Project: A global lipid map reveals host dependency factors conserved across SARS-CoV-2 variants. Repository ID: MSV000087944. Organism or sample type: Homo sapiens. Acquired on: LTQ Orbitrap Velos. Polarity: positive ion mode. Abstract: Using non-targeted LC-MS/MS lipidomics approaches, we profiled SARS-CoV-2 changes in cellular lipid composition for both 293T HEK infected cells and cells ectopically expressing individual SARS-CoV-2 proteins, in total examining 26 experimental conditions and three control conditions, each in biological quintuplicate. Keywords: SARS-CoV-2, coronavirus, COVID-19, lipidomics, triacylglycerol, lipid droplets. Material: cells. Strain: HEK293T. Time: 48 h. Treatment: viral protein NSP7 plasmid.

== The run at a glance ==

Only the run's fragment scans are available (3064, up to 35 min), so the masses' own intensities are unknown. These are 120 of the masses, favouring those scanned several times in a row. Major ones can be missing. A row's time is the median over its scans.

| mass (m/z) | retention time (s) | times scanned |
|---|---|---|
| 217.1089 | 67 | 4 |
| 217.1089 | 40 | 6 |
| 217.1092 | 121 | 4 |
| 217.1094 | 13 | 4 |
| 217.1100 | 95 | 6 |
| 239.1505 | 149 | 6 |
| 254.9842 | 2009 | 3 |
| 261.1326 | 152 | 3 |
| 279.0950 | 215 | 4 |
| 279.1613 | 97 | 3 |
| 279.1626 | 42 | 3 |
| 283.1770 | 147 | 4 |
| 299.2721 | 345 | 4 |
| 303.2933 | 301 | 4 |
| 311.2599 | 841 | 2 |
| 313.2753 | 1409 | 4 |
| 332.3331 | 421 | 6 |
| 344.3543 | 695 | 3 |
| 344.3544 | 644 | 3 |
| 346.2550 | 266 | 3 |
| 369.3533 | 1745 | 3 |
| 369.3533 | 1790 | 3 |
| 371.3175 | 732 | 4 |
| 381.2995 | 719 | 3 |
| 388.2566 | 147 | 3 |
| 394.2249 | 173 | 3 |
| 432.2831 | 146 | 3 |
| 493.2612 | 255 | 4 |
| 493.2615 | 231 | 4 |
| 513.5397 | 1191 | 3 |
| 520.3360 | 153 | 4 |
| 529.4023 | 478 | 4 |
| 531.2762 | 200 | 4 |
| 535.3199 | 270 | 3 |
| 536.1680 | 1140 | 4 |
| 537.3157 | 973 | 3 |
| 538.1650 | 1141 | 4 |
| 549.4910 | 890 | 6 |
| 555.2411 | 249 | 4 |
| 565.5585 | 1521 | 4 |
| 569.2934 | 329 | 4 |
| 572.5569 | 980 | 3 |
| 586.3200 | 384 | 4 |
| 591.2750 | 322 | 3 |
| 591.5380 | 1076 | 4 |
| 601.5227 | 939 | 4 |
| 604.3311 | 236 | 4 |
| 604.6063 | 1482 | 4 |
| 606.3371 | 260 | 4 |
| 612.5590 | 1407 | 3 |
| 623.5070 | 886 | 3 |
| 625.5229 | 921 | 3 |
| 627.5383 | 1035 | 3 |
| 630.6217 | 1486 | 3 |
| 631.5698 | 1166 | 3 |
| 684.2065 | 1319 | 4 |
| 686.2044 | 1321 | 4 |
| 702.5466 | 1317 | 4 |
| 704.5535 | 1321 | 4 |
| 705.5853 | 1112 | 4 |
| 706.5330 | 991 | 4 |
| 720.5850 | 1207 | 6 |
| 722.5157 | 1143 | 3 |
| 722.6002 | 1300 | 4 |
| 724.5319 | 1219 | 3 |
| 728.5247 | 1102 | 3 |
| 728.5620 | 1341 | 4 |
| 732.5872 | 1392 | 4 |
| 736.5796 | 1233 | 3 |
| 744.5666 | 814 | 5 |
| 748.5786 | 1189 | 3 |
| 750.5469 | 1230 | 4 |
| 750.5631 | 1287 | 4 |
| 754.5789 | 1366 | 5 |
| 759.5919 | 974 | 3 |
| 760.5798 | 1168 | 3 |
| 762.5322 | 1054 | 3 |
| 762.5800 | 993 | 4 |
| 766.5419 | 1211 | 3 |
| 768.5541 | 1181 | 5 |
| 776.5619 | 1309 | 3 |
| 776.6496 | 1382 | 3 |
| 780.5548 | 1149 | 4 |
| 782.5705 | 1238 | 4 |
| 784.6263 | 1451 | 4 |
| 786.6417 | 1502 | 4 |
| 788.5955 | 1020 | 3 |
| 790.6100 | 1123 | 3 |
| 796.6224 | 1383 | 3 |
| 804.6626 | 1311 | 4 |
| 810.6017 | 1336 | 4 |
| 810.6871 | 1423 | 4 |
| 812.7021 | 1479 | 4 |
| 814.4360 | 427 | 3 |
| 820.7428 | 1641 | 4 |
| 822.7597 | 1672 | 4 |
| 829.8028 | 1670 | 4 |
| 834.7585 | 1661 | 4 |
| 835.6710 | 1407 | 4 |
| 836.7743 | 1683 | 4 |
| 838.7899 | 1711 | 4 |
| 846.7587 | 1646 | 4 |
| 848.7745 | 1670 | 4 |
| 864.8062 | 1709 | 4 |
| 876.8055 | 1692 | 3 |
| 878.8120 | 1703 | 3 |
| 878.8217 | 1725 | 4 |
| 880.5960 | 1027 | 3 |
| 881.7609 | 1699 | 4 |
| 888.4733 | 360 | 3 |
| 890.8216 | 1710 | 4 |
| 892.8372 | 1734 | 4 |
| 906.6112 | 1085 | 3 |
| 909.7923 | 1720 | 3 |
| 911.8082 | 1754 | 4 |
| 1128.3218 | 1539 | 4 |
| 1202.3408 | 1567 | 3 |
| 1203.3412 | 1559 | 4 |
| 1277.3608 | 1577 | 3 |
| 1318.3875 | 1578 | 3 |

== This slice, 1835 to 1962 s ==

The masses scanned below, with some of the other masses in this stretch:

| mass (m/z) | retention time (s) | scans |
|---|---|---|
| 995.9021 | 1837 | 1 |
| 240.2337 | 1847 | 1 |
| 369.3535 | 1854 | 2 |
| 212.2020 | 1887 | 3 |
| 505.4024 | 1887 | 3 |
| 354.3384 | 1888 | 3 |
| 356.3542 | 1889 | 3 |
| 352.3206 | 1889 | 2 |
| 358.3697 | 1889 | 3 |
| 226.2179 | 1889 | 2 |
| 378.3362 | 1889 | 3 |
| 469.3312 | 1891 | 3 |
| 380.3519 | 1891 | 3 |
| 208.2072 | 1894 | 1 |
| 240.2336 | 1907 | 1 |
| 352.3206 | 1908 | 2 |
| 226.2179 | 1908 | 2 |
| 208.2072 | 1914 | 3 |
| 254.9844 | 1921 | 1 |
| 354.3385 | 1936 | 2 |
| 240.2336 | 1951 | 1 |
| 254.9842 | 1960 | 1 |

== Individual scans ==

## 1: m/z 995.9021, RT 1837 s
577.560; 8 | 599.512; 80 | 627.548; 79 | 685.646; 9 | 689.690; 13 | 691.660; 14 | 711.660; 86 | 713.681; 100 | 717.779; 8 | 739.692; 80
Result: The ion is C63H120NaO6+. A better scan would help confirm this.

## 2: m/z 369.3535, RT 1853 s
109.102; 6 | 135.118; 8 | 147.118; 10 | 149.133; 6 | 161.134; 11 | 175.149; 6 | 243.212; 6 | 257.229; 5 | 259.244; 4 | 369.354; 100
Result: The ion is C27H45+. (p = 1.00)

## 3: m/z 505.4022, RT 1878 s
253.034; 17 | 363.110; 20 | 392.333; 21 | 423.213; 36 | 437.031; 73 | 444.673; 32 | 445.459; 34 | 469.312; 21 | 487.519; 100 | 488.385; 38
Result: Best ion formula, uncertain: C30H53N2O4+. A better scan would help confirm this. Some main peaks are unassigned, so the spectrum may be mixed.

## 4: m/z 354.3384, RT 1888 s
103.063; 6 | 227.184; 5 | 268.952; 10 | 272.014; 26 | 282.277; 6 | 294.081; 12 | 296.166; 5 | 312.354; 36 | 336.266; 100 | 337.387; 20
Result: Best ion formula, uncertain: C22H44NO2+. Some main peaks are unassigned, so the spectrum may be mixed.

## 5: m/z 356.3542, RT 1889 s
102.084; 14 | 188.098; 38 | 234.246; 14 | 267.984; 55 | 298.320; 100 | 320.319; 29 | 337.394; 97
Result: The ion is C22H46NO2+. Some main peaks are unassigned, so the spectrum may be mixed.

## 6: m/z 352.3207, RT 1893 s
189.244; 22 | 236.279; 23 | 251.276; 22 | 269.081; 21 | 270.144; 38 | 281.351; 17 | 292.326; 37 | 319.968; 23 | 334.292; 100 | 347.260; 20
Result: Best ion formula, uncertain: C20H43NNaO2+. This ion alone may not settle the call. Some main peaks are unassigned, so the spectrum may be mixed.

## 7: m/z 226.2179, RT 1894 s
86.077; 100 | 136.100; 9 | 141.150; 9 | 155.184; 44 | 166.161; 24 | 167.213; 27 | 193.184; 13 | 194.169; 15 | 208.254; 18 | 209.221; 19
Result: Best ion formula, uncertain: C14H28NO+. A better scan would help confirm this. Some main peaks are unassigned, so the spectrum may be mixed.

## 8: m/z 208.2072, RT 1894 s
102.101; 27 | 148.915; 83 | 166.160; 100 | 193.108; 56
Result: Neutral losses: C3H6 to 166.160. The ion is C14H26N+. Some main peaks are unassigned, so the spectrum may be mixed.

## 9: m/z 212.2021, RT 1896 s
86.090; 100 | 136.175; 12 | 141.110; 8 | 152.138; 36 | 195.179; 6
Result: Best ion formula, uncertain: C13H26NO+. Some main peaks are unassigned, so the spectrum may be mixed.

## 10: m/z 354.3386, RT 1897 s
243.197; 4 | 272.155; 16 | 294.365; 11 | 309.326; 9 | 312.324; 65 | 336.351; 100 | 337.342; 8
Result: Best ion formula, uncertain: C22H44NO2+. Some main peaks are unassigned, so the spectrum may be mixed.

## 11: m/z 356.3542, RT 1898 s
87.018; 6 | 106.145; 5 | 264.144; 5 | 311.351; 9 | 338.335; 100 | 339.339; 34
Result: The ion is C22H46NO2+. Some main peaks are unassigned, so the spectrum may be mixed.

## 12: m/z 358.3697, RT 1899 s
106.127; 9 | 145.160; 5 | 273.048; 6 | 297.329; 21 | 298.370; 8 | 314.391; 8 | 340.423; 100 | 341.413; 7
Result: The ion is C22H48NO2+. A better scan would help confirm this. Some main peaks are unassigned, so the spectrum may be mixed.

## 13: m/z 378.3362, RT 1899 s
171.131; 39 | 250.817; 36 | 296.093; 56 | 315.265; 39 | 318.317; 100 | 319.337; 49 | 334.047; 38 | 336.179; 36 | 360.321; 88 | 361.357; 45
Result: Best ion formula, uncertain: C22H45NNaO2+. This ion alone may not settle the call. Some main peaks are unassigned, so the spectrum may be mixed.

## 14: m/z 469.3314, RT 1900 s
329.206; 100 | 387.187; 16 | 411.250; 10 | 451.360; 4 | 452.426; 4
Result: Best ion formula, uncertain: C28H46NaO4+. A better scan would help confirm this.

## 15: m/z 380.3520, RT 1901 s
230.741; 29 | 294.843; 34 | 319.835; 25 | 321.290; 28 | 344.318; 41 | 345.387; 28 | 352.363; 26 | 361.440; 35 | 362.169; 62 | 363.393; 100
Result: Best ion formula, uncertain: C22H47NNaO2+. This ion alone may not settle the call.

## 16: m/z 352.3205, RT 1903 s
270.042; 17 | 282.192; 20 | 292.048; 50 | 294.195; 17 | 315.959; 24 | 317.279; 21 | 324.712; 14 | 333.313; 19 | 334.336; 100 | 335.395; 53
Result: Best ion formula, uncertain: C20H43NNaO2+. This ion alone may not settle the call. Some main peaks are unassigned, so the spectrum may be mixed.

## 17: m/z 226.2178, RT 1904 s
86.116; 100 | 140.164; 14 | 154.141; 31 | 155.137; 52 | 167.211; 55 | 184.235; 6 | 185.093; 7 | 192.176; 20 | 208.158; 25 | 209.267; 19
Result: Best ion formula, uncertain: C14H28NO+. A better scan would help confirm this. Some main peaks are unassigned, so the spectrum may be mixed.

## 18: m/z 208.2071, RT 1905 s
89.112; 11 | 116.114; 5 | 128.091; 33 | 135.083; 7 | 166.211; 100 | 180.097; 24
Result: Best ion formula, uncertain: C14H26N+. Some main peaks are unassigned, so the spectrum may be mixed.

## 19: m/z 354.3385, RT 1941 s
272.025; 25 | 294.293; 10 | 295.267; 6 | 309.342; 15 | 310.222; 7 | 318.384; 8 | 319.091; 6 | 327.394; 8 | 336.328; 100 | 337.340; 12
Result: The ion is C22H44NO2+. (p = 0.97)

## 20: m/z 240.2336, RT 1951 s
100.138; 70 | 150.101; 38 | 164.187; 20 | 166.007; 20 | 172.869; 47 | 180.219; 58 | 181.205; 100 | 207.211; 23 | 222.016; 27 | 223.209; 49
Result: Best ion formula, uncertain: C15H30NO+. Some main peaks are unassigned, so the spectrum may be mixed.

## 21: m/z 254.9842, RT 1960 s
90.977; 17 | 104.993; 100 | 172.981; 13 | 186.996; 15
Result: Probably not a sample metabolite as such: salt cluster ion, C5H7O6Na4+. (p = 0.97)

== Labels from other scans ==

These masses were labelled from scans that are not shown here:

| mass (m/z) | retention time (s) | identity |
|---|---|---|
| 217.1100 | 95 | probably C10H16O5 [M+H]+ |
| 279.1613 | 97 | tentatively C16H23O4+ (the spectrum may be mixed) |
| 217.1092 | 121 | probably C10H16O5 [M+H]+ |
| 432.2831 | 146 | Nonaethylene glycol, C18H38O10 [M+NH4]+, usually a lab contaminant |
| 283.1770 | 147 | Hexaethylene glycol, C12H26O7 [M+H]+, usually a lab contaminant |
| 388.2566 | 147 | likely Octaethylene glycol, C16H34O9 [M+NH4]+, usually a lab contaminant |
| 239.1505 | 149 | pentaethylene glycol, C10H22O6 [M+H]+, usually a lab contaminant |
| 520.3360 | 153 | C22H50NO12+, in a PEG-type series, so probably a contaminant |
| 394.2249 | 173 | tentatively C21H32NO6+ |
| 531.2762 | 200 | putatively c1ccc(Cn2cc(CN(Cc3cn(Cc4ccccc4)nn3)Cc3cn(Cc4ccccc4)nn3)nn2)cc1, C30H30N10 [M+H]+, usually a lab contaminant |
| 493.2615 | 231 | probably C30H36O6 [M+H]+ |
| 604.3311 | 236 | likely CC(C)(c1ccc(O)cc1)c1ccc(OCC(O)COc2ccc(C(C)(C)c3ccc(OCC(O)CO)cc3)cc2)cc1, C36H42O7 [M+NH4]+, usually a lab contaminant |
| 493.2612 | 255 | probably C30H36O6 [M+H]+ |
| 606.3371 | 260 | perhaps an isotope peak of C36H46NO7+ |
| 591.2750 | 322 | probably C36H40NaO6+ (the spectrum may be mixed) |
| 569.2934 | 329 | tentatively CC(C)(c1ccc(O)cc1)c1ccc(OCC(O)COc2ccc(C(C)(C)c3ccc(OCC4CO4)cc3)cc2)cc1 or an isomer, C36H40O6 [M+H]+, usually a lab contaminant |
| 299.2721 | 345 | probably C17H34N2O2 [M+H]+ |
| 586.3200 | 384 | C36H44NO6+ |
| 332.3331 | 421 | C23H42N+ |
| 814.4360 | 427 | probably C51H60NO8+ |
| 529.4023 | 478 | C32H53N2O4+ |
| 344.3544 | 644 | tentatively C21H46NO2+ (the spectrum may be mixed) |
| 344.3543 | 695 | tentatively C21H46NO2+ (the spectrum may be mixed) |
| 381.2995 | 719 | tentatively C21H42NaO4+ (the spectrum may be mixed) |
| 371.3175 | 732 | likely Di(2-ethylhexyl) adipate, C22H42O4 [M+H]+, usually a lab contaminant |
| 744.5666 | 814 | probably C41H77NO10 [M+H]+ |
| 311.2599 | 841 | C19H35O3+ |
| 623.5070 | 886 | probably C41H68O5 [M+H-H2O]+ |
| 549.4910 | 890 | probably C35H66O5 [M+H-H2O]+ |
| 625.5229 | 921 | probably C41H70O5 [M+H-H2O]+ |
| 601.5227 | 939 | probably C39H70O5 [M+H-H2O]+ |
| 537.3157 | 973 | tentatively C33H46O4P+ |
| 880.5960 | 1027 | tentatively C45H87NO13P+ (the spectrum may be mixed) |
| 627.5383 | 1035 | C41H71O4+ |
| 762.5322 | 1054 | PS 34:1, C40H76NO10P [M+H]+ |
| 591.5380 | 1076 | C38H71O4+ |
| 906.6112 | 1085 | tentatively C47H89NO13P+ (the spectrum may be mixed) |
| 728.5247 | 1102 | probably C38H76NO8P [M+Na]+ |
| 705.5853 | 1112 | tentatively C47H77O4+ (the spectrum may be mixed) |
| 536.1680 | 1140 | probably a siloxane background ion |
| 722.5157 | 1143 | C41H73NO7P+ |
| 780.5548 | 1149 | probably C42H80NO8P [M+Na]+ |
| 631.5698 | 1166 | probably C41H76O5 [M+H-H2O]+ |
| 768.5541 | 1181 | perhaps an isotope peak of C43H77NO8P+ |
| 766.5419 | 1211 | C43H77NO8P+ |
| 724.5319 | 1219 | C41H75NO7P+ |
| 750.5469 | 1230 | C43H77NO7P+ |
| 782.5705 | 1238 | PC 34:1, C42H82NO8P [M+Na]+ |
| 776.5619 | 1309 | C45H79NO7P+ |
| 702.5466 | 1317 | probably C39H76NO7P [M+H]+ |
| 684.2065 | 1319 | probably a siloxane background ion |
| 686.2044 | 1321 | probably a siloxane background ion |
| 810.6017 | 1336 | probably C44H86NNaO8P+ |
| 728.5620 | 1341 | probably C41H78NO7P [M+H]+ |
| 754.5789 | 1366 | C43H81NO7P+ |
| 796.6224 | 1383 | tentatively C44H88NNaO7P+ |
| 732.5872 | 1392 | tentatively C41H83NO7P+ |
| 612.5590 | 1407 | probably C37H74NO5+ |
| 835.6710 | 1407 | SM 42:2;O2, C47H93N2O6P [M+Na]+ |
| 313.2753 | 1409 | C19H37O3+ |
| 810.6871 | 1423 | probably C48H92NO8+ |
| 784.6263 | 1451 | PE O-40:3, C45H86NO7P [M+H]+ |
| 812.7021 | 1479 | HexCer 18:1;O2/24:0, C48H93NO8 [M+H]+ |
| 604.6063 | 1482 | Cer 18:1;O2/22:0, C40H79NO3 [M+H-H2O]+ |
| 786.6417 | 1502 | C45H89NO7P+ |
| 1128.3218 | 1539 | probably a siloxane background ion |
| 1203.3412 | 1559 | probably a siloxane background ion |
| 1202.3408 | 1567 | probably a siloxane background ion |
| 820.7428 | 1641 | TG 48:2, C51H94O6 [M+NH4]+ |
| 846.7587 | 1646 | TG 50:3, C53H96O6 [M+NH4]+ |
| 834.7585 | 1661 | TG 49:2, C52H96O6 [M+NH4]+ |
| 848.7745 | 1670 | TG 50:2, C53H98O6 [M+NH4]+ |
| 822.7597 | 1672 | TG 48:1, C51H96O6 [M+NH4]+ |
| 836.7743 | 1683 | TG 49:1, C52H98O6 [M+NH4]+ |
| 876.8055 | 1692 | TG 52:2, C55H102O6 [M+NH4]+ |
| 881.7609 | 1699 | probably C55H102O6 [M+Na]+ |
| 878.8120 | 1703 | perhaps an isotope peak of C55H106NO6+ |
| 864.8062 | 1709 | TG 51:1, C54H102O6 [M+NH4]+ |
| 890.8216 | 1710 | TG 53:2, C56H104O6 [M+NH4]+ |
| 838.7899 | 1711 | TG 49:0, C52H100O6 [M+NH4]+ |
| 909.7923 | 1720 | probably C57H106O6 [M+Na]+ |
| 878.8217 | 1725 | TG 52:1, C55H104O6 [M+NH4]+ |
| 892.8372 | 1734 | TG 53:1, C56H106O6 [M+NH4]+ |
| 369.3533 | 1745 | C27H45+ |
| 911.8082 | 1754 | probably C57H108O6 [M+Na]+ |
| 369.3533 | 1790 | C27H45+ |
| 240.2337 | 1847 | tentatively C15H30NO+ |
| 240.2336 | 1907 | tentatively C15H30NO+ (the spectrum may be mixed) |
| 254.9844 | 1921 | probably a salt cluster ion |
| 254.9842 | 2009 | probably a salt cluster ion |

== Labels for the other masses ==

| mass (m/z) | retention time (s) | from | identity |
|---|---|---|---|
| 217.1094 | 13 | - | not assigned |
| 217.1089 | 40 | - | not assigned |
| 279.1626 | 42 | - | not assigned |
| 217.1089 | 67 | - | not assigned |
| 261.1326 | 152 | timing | probably [M+Na]+ of the molecule that gives 239.1505 (pentaethylene glycol), usually a lab contaminant |
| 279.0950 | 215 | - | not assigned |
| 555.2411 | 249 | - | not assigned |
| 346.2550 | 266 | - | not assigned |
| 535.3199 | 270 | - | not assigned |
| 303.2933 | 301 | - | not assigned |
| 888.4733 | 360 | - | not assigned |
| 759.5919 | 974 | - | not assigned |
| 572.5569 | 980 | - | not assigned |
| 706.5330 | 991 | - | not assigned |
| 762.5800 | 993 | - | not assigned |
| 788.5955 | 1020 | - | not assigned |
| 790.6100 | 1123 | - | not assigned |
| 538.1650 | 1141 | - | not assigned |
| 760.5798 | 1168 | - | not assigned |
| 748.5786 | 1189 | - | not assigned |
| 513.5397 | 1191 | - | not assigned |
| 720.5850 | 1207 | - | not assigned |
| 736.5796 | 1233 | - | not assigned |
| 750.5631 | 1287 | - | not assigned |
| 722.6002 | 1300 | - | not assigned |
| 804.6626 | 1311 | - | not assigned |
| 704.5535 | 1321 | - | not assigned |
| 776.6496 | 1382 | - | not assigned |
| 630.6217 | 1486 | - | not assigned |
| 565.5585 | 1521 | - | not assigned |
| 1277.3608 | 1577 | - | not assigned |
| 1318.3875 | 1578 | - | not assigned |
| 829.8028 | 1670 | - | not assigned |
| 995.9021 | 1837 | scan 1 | probably C63H120NaO6+ |
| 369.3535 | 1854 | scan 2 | C27H45+ |
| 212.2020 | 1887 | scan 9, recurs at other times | tentatively C13H26NO+ (the spectrum may be mixed) (perhaps background, or a peak's tail) |
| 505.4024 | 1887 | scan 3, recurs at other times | tentatively C30H53N2O4+ (the spectrum may be mixed) (perhaps background, or a peak's tail) |
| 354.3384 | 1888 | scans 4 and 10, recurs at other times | tentatively C22H44NO2+ (the spectrum may be mixed) (perhaps background, or a peak's tail) |
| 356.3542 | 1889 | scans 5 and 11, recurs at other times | probably C22H46NO2+ (the spectrum may be mixed) (perhaps background, or a peak's tail) |
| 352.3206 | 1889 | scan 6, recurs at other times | tentatively C20H43NNaO2+ (the spectrum may be mixed) (perhaps background, or a peak's tail) |
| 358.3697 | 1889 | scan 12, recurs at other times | probably C22H48NO2+ (the spectrum may be mixed) (perhaps background, or a peak's tail) |
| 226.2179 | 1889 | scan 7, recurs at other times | tentatively C14H28NO+ (the spectrum may be mixed) (perhaps background, or a peak's tail) |
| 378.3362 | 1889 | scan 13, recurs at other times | tentatively C22H45NNaO2+ (the spectrum may be mixed) (perhaps background, or a peak's tail) |
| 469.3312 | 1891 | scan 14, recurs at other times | tentatively C28H46NaO4+ (perhaps background, or a peak's tail) |
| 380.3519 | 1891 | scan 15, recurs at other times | tentatively C22H47NNaO2+ (perhaps background, or a peak's tail) |
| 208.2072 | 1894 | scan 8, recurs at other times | probably C14H26N+ (the spectrum may be mixed) (perhaps background, or a peak's tail) |
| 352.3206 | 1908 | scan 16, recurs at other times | tentatively C20H43NNaO2+ (the spectrum may be mixed) (perhaps background, or a peak's tail) |
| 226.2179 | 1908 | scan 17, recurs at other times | tentatively C14H28NO+ (the spectrum may be mixed) (perhaps background, or a peak's tail) |
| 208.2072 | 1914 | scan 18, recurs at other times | tentatively C14H26N+ (the spectrum may be mixed) (perhaps background, or a peak's tail) |
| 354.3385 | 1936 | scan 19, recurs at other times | C22H44NO2+ (perhaps background, or a peak's tail) |
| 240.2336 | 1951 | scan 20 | tentatively C15H30NO+ (the spectrum may be mixed) |
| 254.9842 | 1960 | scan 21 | probably a salt cluster ion |

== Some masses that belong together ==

- At 149 s, 2 masses probably come from one molecule, pentaethylene glycol (C10H22O6), usually a lab contaminant: 239.1505 [M+H]+ and 261.1326 [M+Na]+.